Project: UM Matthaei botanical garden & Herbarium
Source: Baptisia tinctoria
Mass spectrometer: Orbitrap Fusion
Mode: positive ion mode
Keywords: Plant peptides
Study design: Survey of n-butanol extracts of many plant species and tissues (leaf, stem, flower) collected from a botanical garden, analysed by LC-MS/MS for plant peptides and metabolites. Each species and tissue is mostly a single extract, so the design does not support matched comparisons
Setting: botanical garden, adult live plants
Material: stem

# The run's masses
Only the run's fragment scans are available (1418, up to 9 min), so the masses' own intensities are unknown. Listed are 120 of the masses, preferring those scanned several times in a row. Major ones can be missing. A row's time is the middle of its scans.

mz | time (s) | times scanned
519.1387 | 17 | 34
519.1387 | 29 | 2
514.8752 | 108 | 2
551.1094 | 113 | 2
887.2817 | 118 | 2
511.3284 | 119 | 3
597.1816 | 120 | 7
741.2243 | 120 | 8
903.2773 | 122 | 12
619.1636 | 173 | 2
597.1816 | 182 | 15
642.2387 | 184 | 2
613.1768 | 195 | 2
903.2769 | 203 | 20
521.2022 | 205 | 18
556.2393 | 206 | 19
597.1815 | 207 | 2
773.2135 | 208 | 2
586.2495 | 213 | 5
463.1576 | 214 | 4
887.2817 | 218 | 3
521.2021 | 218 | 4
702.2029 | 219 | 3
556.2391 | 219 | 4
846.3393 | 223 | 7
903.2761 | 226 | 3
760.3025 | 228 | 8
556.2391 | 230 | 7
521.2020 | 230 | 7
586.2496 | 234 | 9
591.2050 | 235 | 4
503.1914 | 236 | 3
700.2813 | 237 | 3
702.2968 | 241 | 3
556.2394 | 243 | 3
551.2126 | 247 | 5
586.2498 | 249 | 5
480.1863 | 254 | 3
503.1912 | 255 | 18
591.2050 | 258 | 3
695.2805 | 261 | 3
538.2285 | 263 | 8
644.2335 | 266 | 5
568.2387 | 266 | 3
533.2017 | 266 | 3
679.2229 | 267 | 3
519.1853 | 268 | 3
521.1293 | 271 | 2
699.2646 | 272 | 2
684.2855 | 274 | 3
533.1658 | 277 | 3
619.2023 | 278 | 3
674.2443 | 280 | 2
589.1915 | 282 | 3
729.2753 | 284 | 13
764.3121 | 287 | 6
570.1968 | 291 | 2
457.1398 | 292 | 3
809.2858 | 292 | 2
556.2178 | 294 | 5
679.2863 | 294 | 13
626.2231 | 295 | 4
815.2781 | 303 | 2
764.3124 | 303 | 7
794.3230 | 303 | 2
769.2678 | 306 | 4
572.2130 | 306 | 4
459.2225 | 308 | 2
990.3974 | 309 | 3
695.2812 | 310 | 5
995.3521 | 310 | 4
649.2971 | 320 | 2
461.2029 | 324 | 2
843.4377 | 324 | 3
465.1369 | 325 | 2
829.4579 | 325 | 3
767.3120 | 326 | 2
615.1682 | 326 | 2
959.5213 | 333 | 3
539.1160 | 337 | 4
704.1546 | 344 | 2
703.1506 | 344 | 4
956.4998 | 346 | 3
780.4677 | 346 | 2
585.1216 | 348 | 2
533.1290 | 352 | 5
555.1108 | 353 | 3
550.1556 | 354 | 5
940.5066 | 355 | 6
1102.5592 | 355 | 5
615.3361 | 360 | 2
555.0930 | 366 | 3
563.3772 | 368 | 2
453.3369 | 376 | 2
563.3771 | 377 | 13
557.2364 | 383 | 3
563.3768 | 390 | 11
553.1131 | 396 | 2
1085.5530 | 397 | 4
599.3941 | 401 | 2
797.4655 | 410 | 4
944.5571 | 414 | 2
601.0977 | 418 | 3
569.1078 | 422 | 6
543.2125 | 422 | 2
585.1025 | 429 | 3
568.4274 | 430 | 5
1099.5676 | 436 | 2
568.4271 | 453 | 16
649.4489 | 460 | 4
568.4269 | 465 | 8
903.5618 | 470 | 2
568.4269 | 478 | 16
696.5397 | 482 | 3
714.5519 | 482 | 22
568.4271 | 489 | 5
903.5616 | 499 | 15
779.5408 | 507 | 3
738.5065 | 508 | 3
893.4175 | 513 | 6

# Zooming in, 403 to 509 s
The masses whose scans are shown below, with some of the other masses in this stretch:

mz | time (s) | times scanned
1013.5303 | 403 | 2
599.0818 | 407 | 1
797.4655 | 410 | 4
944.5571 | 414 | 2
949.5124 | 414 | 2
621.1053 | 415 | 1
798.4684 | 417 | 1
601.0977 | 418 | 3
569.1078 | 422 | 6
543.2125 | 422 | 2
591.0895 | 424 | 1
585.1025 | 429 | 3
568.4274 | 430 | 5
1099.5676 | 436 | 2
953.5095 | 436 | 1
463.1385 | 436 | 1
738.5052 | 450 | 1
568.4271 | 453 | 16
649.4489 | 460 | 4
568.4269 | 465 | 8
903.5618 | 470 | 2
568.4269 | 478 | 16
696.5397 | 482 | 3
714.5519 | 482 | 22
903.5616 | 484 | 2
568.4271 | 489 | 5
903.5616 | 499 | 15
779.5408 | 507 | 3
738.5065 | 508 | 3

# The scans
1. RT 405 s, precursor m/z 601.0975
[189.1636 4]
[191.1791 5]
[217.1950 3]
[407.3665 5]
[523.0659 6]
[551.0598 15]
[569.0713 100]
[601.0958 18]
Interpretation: Tentative composition C31H21O13+.
Fragment ions:
523.0659 C29H15O10+ loss of C2H6O3
569.0713 C30H17O12+ loss of CH4O
601.0958 C31H21O13+ precursor

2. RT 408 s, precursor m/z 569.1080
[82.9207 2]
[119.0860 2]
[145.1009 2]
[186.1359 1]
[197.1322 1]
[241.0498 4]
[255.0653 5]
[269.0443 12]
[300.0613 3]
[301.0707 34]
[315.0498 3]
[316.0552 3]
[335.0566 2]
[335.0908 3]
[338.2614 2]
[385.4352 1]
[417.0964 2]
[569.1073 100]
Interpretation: Tentative composition C31H21O11+.
Fragment ions:
241.0498 C14H9O4+
255.0653 C15H11O4+
269.0443 C15H9O5+
301.0707 C16H13O6+
315.0498 C16H11O7+
335.0908 C20H15O5+
417.0964 C24H17O7+
569.1073 C31H21O11+ precursor

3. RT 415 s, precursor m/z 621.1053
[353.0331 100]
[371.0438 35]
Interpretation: Tentative composition C25H26NaO17+.
Fragment ions:
353.0331 C9H14NaO13+
371.0438 C9H16NaO14+

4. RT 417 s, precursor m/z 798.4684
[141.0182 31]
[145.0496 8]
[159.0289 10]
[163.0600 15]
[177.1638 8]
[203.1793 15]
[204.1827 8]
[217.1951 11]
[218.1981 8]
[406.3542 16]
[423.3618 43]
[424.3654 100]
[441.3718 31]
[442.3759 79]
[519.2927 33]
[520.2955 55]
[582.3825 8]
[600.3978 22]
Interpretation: Tentative composition C42H69O14+. What was isolated is the M+1 isotope of that ion.

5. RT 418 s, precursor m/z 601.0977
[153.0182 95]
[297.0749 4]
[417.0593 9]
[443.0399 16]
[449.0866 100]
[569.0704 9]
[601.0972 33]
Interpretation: Tentative formulas, best first: C31H21O13+, score 0.78. If C31H21O13+: peaks explained: 569.0704 C30H17O12+, 449.0866 C24H17O9+, 417.0593 C23H13O8+, 153.0182 C7H5O4+. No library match.

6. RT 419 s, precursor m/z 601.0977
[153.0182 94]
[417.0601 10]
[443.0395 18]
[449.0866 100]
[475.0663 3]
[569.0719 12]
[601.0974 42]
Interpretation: Neutral losses: CH4O to 569.0719. Tentative formulas, best first: C31H21O13+, score 0.80. If C31H21O13+: peaks explained: 569.0719 C30H17O12+, 449.0866 C24H17O9+, 417.0601 C23H13O8+, 153.0182 C7H5O4+. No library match.

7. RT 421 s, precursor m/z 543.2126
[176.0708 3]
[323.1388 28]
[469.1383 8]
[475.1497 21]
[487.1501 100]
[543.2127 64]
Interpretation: Neutral losses: C4H8 to 487.1501, C5H8 to 475.1497. Tentative formulas, best first: C31H31N2O7+, score 0.52. Top candidate: [M+H]+ of C31H30N2O7. If C31H31N2O7+: assigned ions: 487.1501 C27H23N2O7+, 475.1497 C26H23N2O7+, 469.1383 C27H21N2O6+, 323.1388 C19H19N2O3+. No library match.

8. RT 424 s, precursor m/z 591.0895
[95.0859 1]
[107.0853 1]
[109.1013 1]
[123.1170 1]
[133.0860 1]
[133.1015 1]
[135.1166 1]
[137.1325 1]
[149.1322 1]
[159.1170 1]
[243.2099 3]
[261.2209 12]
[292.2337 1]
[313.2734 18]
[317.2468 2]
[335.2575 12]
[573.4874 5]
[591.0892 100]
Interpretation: Composition C31H20NaO11+; not identified further. Another ion of the same compound would help confirm this.

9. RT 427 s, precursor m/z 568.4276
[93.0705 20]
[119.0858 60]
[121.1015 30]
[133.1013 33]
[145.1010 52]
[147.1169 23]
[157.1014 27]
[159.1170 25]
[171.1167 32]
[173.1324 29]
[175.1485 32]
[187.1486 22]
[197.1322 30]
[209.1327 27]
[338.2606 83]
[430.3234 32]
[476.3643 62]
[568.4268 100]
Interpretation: By mass alone: 173.1324 C13H17+, 171.1167 C13H15+, 159.1170 C12H15+, 157.1014 C12H13+, 147.1169 C11H15+, 145.1010 C11H13+, 133.1013 C10H13+, 121.1015 C9H13+, 119.0858 C9H11+, 93.0705 C7H9+. Tentative formulas, best first: C36H59NO2P+, score 0.17. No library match.

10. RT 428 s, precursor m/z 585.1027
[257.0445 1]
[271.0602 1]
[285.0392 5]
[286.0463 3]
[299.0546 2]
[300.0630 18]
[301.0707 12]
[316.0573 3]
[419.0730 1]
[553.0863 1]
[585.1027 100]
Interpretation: C31H21O12+; most likely C31H20O12 as [M+H]+. No structure assigned.
Fragment ions:
257.0445 C14H9O5+
271.0602 C15H11O5+
285.0392 C15H9O6+
286.0463 C15H10O6+•
299.0546 C16H11O6+
300.0630 C16H12O6+•
301.0707 C16H13O6+
316.0573 C16H12O7+•
585.1027 C31H21O12+ precursor

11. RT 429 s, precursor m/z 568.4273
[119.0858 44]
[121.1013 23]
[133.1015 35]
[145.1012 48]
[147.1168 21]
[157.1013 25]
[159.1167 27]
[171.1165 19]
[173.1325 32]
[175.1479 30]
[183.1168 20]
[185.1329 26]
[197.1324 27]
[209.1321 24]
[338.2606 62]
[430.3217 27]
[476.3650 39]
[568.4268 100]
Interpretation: By mass alone: 173.1325 C13H17+, 171.1165 C13H15+, 159.1167 C12H15+, 157.1013 C12H13+, 147.1168 C11H15+, 145.1012 C11H13+, 133.1015 C10H13+, 121.1013 C9H13+, 119.0858 C9H11+. Tentative formulas, best first: C36H59NO2P+, score 0.12. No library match.

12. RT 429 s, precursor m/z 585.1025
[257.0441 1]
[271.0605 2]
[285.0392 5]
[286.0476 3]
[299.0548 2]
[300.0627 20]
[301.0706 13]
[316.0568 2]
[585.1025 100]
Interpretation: Tentative composition C31H21O12+.
Fragment ions:
257.0441 C14H9O5+
271.0605 C15H11O5+
285.0392 C15H9O6+
286.0476 C15H10O6+•
299.0548 C16H11O6+
300.0627 C16H12O6+•
301.0706 C16H13O6+
316.0568 C16H12O7+•
585.1025 C31H21O12+ precursor

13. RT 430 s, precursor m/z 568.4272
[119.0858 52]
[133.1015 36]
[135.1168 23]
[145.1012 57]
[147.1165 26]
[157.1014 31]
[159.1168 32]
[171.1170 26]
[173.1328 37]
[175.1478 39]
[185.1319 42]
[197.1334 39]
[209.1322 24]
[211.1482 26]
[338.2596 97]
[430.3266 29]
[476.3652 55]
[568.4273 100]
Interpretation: By mass alone: 173.1328 C13H17+, 171.1170 C13H15+, 159.1168 C12H15+, 157.1014 C12H13+, 147.1165 C11H15+, 145.1012 C11H13+, 135.1168 C10H15+, 133.1015 C10H13+, 119.0858 C9H11+. Tentative formulas, best first: C36H59NO2P+, score 0.11. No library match.

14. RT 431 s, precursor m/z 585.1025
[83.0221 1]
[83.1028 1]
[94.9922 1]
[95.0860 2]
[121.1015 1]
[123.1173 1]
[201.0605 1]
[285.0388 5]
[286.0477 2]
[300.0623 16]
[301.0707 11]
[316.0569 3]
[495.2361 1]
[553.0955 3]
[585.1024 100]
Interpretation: Tentative composition C31H21O12+.
Fragment ions:
285.0388 C15H9O6+
286.0477 C15H10O6+•
300.0623 C16H12O6+•
301.0707 C16H13O6+
316.0569 C16H12O7+•
585.1024 C31H21O12+ precursor

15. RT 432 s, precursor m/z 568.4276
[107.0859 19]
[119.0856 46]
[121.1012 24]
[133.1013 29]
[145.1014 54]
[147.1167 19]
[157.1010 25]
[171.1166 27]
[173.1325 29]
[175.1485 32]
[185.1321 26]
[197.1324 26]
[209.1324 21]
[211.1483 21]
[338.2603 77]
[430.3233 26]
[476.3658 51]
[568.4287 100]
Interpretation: By mass alone: 173.1325 C13H17+, 171.1166 C13H15+, 157.1010 C12H13+, 147.1167 C11H15+, 145.1014 C11H13+, 133.1013 C10H13+, 121.1012 C9H13+, 119.0856 C9H11+, 107.0859 C8H11+. Tentative formulas, best first: C36H59NO2P+, score 0.19. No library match.

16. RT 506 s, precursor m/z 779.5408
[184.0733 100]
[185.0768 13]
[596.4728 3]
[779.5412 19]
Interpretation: Probably PC 36:6, C44H76NO8P, as [M+H]+. What was isolated is the M+1 isotope of that ion.

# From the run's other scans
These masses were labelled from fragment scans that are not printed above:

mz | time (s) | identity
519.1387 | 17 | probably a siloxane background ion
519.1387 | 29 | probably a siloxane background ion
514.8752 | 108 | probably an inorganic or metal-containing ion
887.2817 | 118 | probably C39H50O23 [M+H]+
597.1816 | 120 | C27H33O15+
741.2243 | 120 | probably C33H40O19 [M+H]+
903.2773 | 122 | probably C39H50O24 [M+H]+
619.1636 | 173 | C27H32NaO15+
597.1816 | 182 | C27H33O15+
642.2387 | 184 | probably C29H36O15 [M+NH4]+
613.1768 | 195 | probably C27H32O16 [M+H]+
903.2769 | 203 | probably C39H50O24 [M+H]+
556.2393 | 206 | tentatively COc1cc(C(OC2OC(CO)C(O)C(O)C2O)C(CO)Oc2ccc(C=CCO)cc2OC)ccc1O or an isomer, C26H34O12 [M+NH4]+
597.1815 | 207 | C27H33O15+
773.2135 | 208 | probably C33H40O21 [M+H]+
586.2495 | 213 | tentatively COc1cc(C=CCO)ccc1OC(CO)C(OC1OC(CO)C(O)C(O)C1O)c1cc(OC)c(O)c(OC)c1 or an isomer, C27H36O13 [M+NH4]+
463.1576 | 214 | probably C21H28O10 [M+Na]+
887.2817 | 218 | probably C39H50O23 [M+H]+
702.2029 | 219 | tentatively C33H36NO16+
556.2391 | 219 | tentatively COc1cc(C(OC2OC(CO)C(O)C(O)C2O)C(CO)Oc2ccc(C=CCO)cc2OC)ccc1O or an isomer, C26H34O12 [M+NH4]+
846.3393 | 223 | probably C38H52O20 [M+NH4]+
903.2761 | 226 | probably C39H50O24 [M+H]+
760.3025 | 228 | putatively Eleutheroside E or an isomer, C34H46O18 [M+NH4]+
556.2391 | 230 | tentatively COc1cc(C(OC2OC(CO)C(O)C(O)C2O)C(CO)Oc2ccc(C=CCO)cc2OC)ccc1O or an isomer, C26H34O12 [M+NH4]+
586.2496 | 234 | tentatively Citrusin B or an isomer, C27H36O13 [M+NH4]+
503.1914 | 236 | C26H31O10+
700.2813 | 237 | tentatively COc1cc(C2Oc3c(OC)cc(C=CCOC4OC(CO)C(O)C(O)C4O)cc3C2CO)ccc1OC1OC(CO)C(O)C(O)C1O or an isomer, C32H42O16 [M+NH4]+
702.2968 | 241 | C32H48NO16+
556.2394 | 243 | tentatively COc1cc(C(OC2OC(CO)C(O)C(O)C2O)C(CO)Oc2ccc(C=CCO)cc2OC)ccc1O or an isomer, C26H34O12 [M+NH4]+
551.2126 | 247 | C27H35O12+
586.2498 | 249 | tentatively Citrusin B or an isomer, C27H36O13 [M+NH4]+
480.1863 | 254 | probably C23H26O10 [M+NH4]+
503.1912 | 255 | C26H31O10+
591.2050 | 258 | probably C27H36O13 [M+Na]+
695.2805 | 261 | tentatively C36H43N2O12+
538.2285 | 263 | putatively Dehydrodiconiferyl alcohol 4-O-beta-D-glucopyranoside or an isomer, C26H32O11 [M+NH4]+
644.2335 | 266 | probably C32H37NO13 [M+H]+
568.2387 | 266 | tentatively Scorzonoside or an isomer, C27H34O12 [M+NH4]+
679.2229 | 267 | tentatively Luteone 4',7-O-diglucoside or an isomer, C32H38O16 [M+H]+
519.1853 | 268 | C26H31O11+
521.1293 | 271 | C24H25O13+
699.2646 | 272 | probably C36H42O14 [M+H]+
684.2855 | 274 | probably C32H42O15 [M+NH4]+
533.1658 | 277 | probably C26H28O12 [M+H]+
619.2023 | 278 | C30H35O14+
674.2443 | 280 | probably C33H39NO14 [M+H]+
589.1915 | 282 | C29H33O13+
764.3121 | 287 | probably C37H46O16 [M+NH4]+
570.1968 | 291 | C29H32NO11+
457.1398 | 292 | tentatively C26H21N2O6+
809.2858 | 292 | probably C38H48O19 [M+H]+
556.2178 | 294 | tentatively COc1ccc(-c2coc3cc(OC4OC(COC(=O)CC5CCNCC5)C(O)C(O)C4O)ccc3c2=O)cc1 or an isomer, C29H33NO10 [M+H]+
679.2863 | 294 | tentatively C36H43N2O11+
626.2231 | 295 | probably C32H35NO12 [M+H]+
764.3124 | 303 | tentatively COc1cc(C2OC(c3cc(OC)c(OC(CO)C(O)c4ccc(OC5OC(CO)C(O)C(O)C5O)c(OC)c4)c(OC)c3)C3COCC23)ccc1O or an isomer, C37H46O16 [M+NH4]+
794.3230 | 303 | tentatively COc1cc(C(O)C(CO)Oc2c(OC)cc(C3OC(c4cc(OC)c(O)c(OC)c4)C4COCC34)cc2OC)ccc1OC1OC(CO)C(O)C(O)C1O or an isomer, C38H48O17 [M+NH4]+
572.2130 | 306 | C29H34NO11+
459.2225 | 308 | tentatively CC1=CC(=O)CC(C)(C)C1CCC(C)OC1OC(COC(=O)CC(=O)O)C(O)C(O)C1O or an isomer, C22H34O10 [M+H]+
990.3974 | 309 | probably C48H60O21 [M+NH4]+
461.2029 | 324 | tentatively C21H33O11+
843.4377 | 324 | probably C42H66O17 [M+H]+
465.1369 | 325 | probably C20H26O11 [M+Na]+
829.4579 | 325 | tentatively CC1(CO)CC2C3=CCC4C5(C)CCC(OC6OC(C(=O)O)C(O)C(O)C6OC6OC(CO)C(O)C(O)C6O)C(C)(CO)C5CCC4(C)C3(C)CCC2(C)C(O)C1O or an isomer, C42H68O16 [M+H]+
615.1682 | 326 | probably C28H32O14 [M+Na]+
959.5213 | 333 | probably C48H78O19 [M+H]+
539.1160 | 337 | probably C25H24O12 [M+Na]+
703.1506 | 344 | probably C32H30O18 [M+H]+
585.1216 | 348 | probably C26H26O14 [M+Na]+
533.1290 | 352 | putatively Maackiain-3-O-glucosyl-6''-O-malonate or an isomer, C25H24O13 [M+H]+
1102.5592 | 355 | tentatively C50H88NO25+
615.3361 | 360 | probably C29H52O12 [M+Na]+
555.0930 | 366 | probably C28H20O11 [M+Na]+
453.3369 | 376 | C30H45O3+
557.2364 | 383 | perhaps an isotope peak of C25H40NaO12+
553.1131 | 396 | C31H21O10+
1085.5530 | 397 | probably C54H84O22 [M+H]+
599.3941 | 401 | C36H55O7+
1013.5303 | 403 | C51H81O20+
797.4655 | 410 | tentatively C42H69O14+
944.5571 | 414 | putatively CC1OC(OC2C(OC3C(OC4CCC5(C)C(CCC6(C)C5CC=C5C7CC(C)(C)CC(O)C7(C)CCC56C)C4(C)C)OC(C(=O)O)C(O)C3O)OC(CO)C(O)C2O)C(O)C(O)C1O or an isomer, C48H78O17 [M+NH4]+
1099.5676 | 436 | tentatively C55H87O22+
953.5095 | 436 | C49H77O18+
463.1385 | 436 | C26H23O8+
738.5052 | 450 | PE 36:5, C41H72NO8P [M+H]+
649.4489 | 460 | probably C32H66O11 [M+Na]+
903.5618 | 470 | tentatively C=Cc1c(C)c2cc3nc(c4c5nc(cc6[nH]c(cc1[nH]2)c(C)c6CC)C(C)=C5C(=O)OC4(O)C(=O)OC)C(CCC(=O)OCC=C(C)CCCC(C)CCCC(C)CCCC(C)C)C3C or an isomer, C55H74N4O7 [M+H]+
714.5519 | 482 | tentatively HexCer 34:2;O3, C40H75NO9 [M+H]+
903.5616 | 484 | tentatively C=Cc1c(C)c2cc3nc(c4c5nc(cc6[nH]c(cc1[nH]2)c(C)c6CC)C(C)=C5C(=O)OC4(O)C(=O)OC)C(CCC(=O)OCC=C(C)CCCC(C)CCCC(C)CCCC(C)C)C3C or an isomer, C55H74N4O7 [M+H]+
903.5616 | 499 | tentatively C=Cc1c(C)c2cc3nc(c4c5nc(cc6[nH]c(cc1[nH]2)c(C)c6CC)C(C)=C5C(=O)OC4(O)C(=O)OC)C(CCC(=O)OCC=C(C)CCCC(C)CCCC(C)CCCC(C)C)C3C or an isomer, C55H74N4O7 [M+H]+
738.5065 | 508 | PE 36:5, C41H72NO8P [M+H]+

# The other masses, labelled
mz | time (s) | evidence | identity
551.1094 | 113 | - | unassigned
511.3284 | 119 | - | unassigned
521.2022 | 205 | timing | probably [M+H-H2O]+ of the molecule that gives 556.2393 (C26H34O12)
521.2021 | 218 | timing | probably [M+H-H2O]+ of the molecule that gives 556.2391 (C26H34O12)
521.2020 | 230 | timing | probably [M+H-H2O]+ of the molecule that gives 556.2391 (C26H34O12)
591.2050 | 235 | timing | probably [M+Na]+ of the molecule that gives 586.2496 (tentatively Citrusin B or an isomer)
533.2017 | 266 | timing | probably [M+H-H2O]+ of the molecule that gives 568.2387 (tentatively Scorzonoside or an isomer)
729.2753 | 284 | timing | probably [M+H-H2O]+ of the molecule that gives 764.3121 (C37H46O16)
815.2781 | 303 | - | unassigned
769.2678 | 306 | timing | probably [M+Na]+ of the molecule that gives 764.3124 (C37H46O16)
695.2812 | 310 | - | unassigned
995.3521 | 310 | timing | probably [M+Na]+ of the molecule that gives 990.3974 (C48H60O21)
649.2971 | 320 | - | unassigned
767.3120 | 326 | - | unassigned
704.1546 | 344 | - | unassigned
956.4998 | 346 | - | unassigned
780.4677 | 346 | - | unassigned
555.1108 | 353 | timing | probably [M+Na]+ of the molecule that gives 533.1290 (putatively Maackiain-3-O-glucosyl-6''-O-malonate or an isomer)
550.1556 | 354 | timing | probably [M+NH4]+ of the molecule that gives 533.1290 (putatively Maackiain-3-O-glucosyl-6''-O-malonate or an isomer)
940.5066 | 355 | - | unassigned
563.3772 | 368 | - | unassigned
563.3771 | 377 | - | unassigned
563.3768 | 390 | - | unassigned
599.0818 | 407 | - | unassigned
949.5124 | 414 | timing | probably [M+Na]+ of the molecule that gives 944.5571 (C48H78O17)
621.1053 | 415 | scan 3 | tentatively C25H26NaO17+
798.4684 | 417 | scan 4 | perhaps an isotope peak of C42H69O14+
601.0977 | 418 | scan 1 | tentatively C31H21O13+
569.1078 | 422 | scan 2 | tentatively C31H21O11+
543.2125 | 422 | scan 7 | unassigned
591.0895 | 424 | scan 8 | probably C31H20NaO11+
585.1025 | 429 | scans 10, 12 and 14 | probably C31H20O12 [M+H]+
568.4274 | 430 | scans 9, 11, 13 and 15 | unassigned
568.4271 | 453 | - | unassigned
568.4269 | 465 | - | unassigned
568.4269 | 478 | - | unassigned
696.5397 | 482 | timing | probably [M+H-H2O]+ of the molecule that gives 714.5519 (tentatively HexCer 34:2;O3)
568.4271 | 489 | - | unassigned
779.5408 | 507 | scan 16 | perhaps an isotope peak of C44H77NO8P+
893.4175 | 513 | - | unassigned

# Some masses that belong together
- At 206 s, 2 masses probably come from one molecule, tentatively COc1cc(C(OC2OC(CO)C(O)C(O)C2O)C(CO)Oc2ccc(C=CCO)cc2OC)ccc1O or an isomer (C26H34O12): 556.2393 [M+NH4]+ and 521.2022 [M+H-H2O]+.
- At 219 s, 2 masses probably come from one molecule, tentatively COc1cc(C(OC2OC(CO)C(O)C(O)C2O)C(CO)Oc2ccc(C=CCO)cc2OC)ccc1O or an isomer (C26H34O12): 556.2391 [M+NH4]+ and 521.2021 [M+H-H2O]+.
- At 230 s, 2 masses probably come from one molecule, tentatively COc1cc(C(OC2OC(CO)C(O)C(O)C2O)C(CO)Oc2ccc(C=CCO)cc2OC)ccc1O or an isomer (C26H34O12): 556.2391 [M+NH4]+ and 521.2020 [M+H-H2O]+.
- At 234 s, 2 masses probably come from one molecule, tentatively Citrusin B or an isomer (C27H36O13): 586.2496 [M+NH4]+ and 591.2050 [M+Na]+.
- At 266 s, 2 masses probably come from one molecule, tentatively Scorzonoside or an isomer (C27H34O12): 568.2387 [M+NH4]+ and 533.2017 [M+H-H2O]+.
- At 287 s, 2 masses probably come from one molecule, C37H46O16: 764.3121 [M+NH4]+ and 729.2753 [M+H-H2O]+.
- At 303 s, 2 masses probably come from one molecule, tentatively COc1cc(C2OC(c3cc(OC)c(OC(CO)C(O)c4ccc(OC5OC(CO)C(O)C(O)C5O)c(OC)c4)c(OC)c3)C3COCC23)ccc1O or an isomer (C37H46O16): 764.3124 [M+NH4]+ and 769.2678 [M+Na]+.
- At 309 s, 2 masses probably come from one molecule, C48H60O21: 990.3974 [M+NH4]+ and 995.3521 [M+Na]+.
- At 352 s, 3 masses probably come from one molecule, putatively Maackiain-3-O-glucosyl-6''-O-malonate or an isomer (C25H24O13): 533.1290 [M+H]+, 555.1108 [M+Na]+ and 550.1556 [M+NH4]+.
- At 414 s, 2 masses probably come from one molecule, putatively CC1OC(OC2C(OC3C(OC4CCC5(C)C(CCC6(C)C5CC=C5C7CC(C)(C)CC(O)C7(C)CCC56C)C4(C)C)OC(C(=O)O)C(O)C3O)OC(CO)C(O)C2O)C(O)C(O)C1O or an isomer (C48H78O17): 944.5571 [M+NH4]+ and 949.5124 [M+Na]+.
- At 482 s, 2 masses probably come from one molecule, tentatively HexCer 34:2;O3 (C40H75NO9): 714.5519 [M+H]+ and 696.5397 [M+H-H2O]+.